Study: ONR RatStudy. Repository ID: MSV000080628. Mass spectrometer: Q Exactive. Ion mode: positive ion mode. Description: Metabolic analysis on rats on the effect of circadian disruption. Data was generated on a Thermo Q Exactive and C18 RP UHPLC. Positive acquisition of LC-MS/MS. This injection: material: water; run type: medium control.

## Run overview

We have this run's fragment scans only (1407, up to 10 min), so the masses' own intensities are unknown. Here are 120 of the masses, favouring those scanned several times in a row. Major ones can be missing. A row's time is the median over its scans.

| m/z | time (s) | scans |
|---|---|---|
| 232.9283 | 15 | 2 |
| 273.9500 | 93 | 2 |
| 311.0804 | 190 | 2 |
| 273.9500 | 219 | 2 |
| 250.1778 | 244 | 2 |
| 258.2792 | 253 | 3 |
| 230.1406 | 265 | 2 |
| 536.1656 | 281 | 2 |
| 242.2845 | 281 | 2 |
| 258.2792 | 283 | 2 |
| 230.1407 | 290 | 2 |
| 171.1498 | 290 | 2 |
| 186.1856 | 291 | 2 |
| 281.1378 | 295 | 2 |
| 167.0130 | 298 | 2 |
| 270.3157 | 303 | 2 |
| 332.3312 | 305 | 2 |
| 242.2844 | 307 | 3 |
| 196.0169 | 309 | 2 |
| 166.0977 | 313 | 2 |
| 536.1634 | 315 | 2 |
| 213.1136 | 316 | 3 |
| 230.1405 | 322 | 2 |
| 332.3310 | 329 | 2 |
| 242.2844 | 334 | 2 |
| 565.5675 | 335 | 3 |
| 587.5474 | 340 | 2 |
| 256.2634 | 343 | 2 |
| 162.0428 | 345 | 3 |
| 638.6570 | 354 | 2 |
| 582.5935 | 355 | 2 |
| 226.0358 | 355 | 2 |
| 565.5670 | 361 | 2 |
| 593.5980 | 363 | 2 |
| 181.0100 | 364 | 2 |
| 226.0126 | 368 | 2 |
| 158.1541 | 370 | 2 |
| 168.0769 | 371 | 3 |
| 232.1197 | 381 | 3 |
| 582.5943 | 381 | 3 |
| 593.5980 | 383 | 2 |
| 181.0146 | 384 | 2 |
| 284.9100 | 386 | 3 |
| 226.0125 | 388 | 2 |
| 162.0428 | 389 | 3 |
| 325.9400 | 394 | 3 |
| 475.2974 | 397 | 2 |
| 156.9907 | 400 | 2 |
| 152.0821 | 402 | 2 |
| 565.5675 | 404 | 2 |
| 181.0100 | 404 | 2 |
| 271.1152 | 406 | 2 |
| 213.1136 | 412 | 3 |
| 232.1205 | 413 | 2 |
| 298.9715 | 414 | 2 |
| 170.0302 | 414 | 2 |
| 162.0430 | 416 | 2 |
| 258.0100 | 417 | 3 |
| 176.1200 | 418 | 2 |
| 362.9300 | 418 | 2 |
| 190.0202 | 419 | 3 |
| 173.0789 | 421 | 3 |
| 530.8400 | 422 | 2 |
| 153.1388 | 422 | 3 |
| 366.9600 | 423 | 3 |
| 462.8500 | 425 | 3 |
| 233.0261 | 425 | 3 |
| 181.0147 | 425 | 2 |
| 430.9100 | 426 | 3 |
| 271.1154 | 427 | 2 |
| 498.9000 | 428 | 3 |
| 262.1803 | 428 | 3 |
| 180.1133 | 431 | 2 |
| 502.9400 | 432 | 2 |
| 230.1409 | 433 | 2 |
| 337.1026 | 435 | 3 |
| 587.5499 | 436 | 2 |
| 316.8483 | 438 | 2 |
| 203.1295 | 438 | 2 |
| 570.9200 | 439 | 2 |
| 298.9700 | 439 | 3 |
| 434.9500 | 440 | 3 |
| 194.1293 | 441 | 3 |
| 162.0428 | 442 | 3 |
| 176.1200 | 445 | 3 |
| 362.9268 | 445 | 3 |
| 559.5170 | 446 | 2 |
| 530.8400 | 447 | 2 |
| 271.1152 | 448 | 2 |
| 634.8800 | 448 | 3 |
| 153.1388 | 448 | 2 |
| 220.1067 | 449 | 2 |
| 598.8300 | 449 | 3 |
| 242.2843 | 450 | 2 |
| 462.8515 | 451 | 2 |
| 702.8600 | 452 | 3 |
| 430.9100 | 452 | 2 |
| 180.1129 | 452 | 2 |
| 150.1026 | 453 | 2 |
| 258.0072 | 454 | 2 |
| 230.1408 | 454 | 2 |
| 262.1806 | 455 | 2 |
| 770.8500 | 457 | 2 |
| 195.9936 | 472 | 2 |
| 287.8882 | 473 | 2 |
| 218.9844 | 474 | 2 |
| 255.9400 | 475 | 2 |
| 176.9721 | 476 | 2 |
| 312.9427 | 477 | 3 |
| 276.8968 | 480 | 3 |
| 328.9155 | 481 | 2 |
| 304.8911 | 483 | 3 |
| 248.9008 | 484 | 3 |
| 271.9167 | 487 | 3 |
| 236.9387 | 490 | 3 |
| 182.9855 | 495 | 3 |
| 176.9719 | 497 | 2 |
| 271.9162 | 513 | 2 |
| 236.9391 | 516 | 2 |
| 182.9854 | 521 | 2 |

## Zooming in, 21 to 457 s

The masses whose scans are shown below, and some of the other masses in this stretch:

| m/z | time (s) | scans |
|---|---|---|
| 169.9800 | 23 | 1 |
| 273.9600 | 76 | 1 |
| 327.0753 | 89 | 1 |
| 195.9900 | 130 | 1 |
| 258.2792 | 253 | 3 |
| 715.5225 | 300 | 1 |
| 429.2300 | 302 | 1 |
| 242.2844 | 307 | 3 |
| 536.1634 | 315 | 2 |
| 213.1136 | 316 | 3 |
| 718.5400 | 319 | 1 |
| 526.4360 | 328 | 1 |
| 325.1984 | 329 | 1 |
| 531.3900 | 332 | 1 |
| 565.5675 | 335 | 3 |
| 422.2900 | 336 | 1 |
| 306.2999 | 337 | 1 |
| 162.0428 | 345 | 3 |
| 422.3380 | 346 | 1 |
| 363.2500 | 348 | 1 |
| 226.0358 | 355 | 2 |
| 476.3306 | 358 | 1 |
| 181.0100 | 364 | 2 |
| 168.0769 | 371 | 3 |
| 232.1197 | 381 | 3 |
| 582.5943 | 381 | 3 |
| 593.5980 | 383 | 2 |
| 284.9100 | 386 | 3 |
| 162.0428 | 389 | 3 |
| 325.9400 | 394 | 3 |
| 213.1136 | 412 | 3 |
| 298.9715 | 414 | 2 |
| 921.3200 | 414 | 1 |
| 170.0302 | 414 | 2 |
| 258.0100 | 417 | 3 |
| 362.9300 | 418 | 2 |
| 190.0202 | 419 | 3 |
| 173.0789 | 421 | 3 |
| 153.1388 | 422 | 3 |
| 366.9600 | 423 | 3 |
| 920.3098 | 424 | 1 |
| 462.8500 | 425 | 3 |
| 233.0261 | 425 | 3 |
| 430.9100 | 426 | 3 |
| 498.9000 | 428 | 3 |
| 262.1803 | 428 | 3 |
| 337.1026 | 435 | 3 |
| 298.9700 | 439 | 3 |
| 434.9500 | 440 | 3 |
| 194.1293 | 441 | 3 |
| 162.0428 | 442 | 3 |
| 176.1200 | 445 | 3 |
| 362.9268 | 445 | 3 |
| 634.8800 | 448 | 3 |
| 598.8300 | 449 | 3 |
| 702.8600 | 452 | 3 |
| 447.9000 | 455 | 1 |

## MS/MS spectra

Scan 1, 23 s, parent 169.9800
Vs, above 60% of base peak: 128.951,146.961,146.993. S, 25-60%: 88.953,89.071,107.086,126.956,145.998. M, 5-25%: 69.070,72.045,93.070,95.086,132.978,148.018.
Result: Formula: undetermined. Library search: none.

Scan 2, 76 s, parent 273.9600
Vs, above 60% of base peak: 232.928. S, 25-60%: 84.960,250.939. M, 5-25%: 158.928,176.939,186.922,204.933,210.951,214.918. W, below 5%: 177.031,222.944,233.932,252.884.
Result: Reads as inorganic or metal-containing ion. Confidence 0.80.

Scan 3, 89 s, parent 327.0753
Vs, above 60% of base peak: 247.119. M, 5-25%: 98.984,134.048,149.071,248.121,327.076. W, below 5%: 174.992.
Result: Ion formula probably C12H15N4O5S+. Confidence 0.68.
Peak formulas, by exact mass:
- 327.076: C12H15N4O5S+ (precursor)
- 247.119: C12H15N4O2+ loss of SO3
- 149.071: C8H9N2O+ loss of C4H6N2O4S
- 134.048: C7H6N2O+•

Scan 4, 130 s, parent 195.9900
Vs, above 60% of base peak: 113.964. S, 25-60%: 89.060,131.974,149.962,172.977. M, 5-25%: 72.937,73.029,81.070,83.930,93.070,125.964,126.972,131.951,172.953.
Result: Reads as inorganic or metal-containing ion. Confidence 0.80.

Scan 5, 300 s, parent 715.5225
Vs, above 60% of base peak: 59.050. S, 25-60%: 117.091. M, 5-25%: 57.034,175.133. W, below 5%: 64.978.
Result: [M+H]+ of C36H74O13, probably PPG (12), CC(O)COC(C)COC(C)COC(C)COC(C)COC(C)COC(C)COC(C)COC(C)COC(C)COC(C)COC(C)CO. Confidence 0.87. Class: Organooxygen compounds.
Peak formulas, by exact mass:
- 175.133: C9H19O3+
- 117.091: C6H13O2+
- 59.050: C3H7O+
- 57.034: C3H5O+
Candidates for C36H74O13 [M+H]+, with the chance of each:
- PPG (12), CC(O)COC(C)COC(C)COC(C)COC(C)COC(C)COC(C)COC(C)COC(C)COC(C)COC(C)COC(C)CO (0.87)
- something else (0.13)

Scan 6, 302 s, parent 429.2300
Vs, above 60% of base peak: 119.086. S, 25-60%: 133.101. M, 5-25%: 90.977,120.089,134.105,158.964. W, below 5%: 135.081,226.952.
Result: Low-mass fragments fit 133.101 C10H13+, 119.086 C9H11+. Formula: undetermined. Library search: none.

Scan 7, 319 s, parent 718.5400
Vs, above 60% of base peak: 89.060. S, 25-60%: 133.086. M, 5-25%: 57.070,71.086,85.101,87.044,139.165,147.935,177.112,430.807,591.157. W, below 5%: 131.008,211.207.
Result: Candidate ion formulas, none certain: C39H77NO8P+ 0.80. If right, neutral C39H76NO8P, [M+H]+. Under C39H77NO8P+: fragments: 211.207 C14H27O+, 87.044 C4H7O2+, 85.101 C6H13+, 71.086 C5H11+, 57.070 C4H9+. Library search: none.

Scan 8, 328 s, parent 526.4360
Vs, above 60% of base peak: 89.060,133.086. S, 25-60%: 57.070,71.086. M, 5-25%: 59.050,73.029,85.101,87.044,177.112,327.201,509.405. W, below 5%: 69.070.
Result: Tentatively CCCCCCCCCCCCCOCCOCCOCCOCCOCCOCCOCCO or a related isomer (C27H56O8, [M+NH4]+). Confidence 0.69. Class: Organooxygen compounds.
Peak formulas, by exact mass:
- 509.405: C27H57O8+ loss of NH3
- 327.201: C14H31O8+ loss of C13H29N
- 87.044: C4H7O2+
- 85.101: C6H13+
- 73.029: C3H5O2+
- 71.086: C5H11+
- 69.070: C5H9+
- 59.050: C3H7O+
- 57.070: C4H9+

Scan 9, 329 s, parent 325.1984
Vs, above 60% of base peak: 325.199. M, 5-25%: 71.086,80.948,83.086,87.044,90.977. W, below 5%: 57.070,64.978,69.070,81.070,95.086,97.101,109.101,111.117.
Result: Composition C16H30NaO5+; not identified further. Another ion of the same compound would help confirm this. Confidence 0.91.
Peak formulas, by exact mass:
- 325.199: C16H30NaO5+ (precursor)
- 111.117: C8H15+
- 109.101: C8H13+
- 97.101: C7H13+
- 95.086: C7H11+
- 87.044: C4H7O2+
- 83.086: C6H11+
- 81.070: C6H9+
- 71.086: C5H11+
- 69.070: C5H9+
- 57.070: C4H9+

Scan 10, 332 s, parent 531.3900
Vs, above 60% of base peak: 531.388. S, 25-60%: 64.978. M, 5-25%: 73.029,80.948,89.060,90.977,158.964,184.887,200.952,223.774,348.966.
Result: Comes out with scan 8, and together they fit one molecule, C27H56O8, as [M+NH4]+ there and [M+Na]+ here. The ion is then C27H56NaO8+.

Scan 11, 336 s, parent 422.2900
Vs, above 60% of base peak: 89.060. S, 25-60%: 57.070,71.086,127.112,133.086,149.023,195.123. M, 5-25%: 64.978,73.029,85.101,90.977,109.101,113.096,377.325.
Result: Candidate ion formulas, none certain: C24H40NO5+ 0.67. Under C24H40NO5+: fragment formulas: 195.123 C8H19O5+, 149.023 C8H5O3+, 127.112 C8H15O+, 113.096 C7H13O+, 109.101 C8H13+, 85.101 C6H13+, 73.029 C3H5O2+, 71.086 C5H11+, 57.070 C4H9+. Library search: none.

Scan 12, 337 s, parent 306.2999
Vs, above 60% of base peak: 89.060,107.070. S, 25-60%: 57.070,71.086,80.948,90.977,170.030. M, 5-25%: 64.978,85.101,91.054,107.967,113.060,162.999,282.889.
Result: Tentatively 2-(2-tridecoxyethoxy)ethanol, CCCCCCCCCCCCCOCCOCCO or a related isomer (C17H36O3, [M+NH4]+). Confidence 0.61.
Peak formulas, by exact mass:
- 107.070: C4H11O3+ loss of C13H29N
- 85.101: C6H13+
- 71.086: C5H11+
- 57.070: C4H9+

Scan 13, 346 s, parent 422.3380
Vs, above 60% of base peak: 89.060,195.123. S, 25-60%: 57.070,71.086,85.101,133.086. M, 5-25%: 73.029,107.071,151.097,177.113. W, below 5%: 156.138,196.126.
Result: Low-mass fragments fit 107.071 C4H11O3+, 89.060 C4H9O2+, 85.101 C6H13+, 73.029 C3H5O2+, 71.086 C5H11+, 57.070 C4H9+. Often a marker: 89.060 (polyethylene glycol unit); isomers are possible. Formula: undetermined. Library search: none.

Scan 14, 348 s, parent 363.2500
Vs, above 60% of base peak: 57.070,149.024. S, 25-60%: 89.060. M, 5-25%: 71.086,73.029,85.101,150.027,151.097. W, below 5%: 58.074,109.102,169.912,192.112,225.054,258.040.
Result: Low-mass fragments fit 89.060 C4H9O2+, 85.101 C6H13+, 73.029 C3H5O2+, 71.086 C5H11+, 57.070 C4H9+. Often a marker: 89.060 (polyethylene glycol unit); isomers are possible. Formula: undetermined. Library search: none.

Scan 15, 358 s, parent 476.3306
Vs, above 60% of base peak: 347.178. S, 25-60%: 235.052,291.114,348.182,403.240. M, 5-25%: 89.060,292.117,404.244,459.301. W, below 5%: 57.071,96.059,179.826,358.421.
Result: Tentatively bis(2,4-ditert-butylphenyl) hydrogen phosphite, CC(C)(C)c1ccc(OP(O)Oc2ccc(C(C)(C)C)cc2C(C)(C)C)c(C(C)(C)C)c1 (C28H43O3P, [M+NH4]+). Confidence 0.59.
Peak formulas, by exact mass:
- 459.301: C28H44O3P+ loss of NH3
- 403.240: C24H36O3P+ loss of C4H11N
- 347.178: C20H28O3P+ loss of C8H19N
- 291.114: C16H20O3P+ loss of C12H27N
- 235.052: C12H12O3P+
- 57.071: C4H9+
Candidates for C28H43O3P [M+NH4]+, with the chance of each:
- bis(2,4-ditert-butylphenyl) hydrogen phosphite, CC(C)(C)c1ccc(OP(O)Oc2ccc(C(C)(C)C)cc2C(C)(C)C)c(C(C)(C)C)c1 (0.59)
- something else (0.41)

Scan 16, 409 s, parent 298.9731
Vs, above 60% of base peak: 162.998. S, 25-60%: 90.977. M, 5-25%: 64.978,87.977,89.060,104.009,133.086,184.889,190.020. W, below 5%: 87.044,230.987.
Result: Low-mass fragments fit 89.060 C4H9O2+. Formula: undetermined. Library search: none.

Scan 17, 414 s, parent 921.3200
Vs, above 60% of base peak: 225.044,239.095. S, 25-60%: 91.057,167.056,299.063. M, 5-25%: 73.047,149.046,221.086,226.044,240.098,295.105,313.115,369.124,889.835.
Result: Reads as siloxane background ion. Confidence 0.95.

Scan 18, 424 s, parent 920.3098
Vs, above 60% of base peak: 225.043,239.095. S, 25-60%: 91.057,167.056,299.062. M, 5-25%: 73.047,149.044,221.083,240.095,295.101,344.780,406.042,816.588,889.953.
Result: Reads as siloxane background ion. Confidence 0.95.

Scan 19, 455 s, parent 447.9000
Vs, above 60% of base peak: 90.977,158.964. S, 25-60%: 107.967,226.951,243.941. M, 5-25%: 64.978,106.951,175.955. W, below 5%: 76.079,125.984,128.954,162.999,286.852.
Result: Reads as inorganic or metal-containing ion. Confidence 0.80.

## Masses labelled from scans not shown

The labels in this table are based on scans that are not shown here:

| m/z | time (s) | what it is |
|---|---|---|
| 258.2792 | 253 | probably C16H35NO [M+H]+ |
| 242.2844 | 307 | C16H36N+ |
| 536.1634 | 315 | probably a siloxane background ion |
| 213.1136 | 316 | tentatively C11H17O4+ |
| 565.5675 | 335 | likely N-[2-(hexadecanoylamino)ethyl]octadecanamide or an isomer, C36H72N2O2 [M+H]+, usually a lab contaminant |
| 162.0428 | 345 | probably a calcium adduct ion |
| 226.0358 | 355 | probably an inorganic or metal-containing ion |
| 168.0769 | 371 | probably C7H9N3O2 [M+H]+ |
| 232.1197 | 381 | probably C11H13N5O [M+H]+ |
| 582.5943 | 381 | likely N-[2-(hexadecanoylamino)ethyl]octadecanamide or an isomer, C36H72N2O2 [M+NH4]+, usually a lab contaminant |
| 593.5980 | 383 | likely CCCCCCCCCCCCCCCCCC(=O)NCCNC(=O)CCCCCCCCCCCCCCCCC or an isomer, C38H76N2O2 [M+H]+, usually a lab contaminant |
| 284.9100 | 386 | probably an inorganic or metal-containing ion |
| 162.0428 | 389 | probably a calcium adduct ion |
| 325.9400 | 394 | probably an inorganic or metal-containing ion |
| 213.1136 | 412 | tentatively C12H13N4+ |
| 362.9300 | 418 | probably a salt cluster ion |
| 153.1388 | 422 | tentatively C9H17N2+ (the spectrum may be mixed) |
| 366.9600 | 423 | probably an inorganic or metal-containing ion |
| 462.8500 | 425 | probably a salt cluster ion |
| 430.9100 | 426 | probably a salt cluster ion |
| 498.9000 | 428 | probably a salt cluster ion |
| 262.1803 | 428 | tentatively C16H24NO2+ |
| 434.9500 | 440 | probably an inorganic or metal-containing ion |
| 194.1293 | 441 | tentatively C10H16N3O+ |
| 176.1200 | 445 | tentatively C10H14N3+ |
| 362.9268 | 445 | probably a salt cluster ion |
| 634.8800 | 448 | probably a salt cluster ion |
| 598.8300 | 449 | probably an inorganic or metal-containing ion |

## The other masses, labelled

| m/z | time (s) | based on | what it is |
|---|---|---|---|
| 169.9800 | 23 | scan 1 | unassigned |
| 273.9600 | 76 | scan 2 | probably an inorganic or metal-containing ion |
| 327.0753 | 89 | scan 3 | tentatively C12H15N4O5S+ |
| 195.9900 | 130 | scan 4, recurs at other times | probably an inorganic or metal-containing ion (perhaps background, or a peak's tail) |
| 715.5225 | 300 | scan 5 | likely PPG (12), C36H74O13 [M+H]+, usually a lab contaminant |
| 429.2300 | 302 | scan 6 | unassigned |
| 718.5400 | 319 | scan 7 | unassigned |
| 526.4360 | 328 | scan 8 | tentatively CCCCCCCCCCCCCOCCOCCOCCOCCOCCOCCOCCO or an isomer, C27H56O8 [M+NH4]+, usually a lab contaminant |
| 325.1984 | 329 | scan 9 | probably C16H30NaO5+ |
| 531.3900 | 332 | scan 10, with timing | probably [M+Na]+ of the molecule that gives 526.4360 (tentatively CCCCCCCCCCCCCOCCOCCOCCOCCOCCOCCOCCO or an isomer), usually a lab contaminant |
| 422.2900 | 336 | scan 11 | unassigned |
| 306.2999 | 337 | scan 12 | tentatively 2-(2-tridecoxyethoxy)ethanol or an isomer, C17H36O3 [M+NH4]+, usually a lab contaminant |
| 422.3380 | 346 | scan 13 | unassigned |
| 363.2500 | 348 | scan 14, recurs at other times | unassigned (perhaps background, or a peak's tail) |
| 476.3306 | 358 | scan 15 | tentatively bis(2,4-ditert-butylphenyl) hydrogen phosphite, C28H43O3P [M+NH4]+, usually a lab contaminant |
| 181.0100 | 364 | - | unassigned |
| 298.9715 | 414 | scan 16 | unassigned |
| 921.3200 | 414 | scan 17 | probably a siloxane background ion |
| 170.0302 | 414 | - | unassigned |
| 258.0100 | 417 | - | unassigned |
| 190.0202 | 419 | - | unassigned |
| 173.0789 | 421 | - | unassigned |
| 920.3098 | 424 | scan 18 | probably a siloxane background ion |
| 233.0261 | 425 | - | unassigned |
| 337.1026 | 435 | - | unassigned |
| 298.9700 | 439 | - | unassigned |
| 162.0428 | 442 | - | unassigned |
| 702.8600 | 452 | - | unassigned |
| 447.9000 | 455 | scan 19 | probably an inorganic or metal-containing ion |

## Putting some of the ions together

- At 328 s, 2 masses probably come from one molecule, tentatively CCCCCCCCCCCCCOCCOCCOCCOCCOCCOCCOCCO or an isomer (C27H56O8), usually a lab contaminant: 526.4360 [M+NH4]+ and 531.3900 [M+Na]+.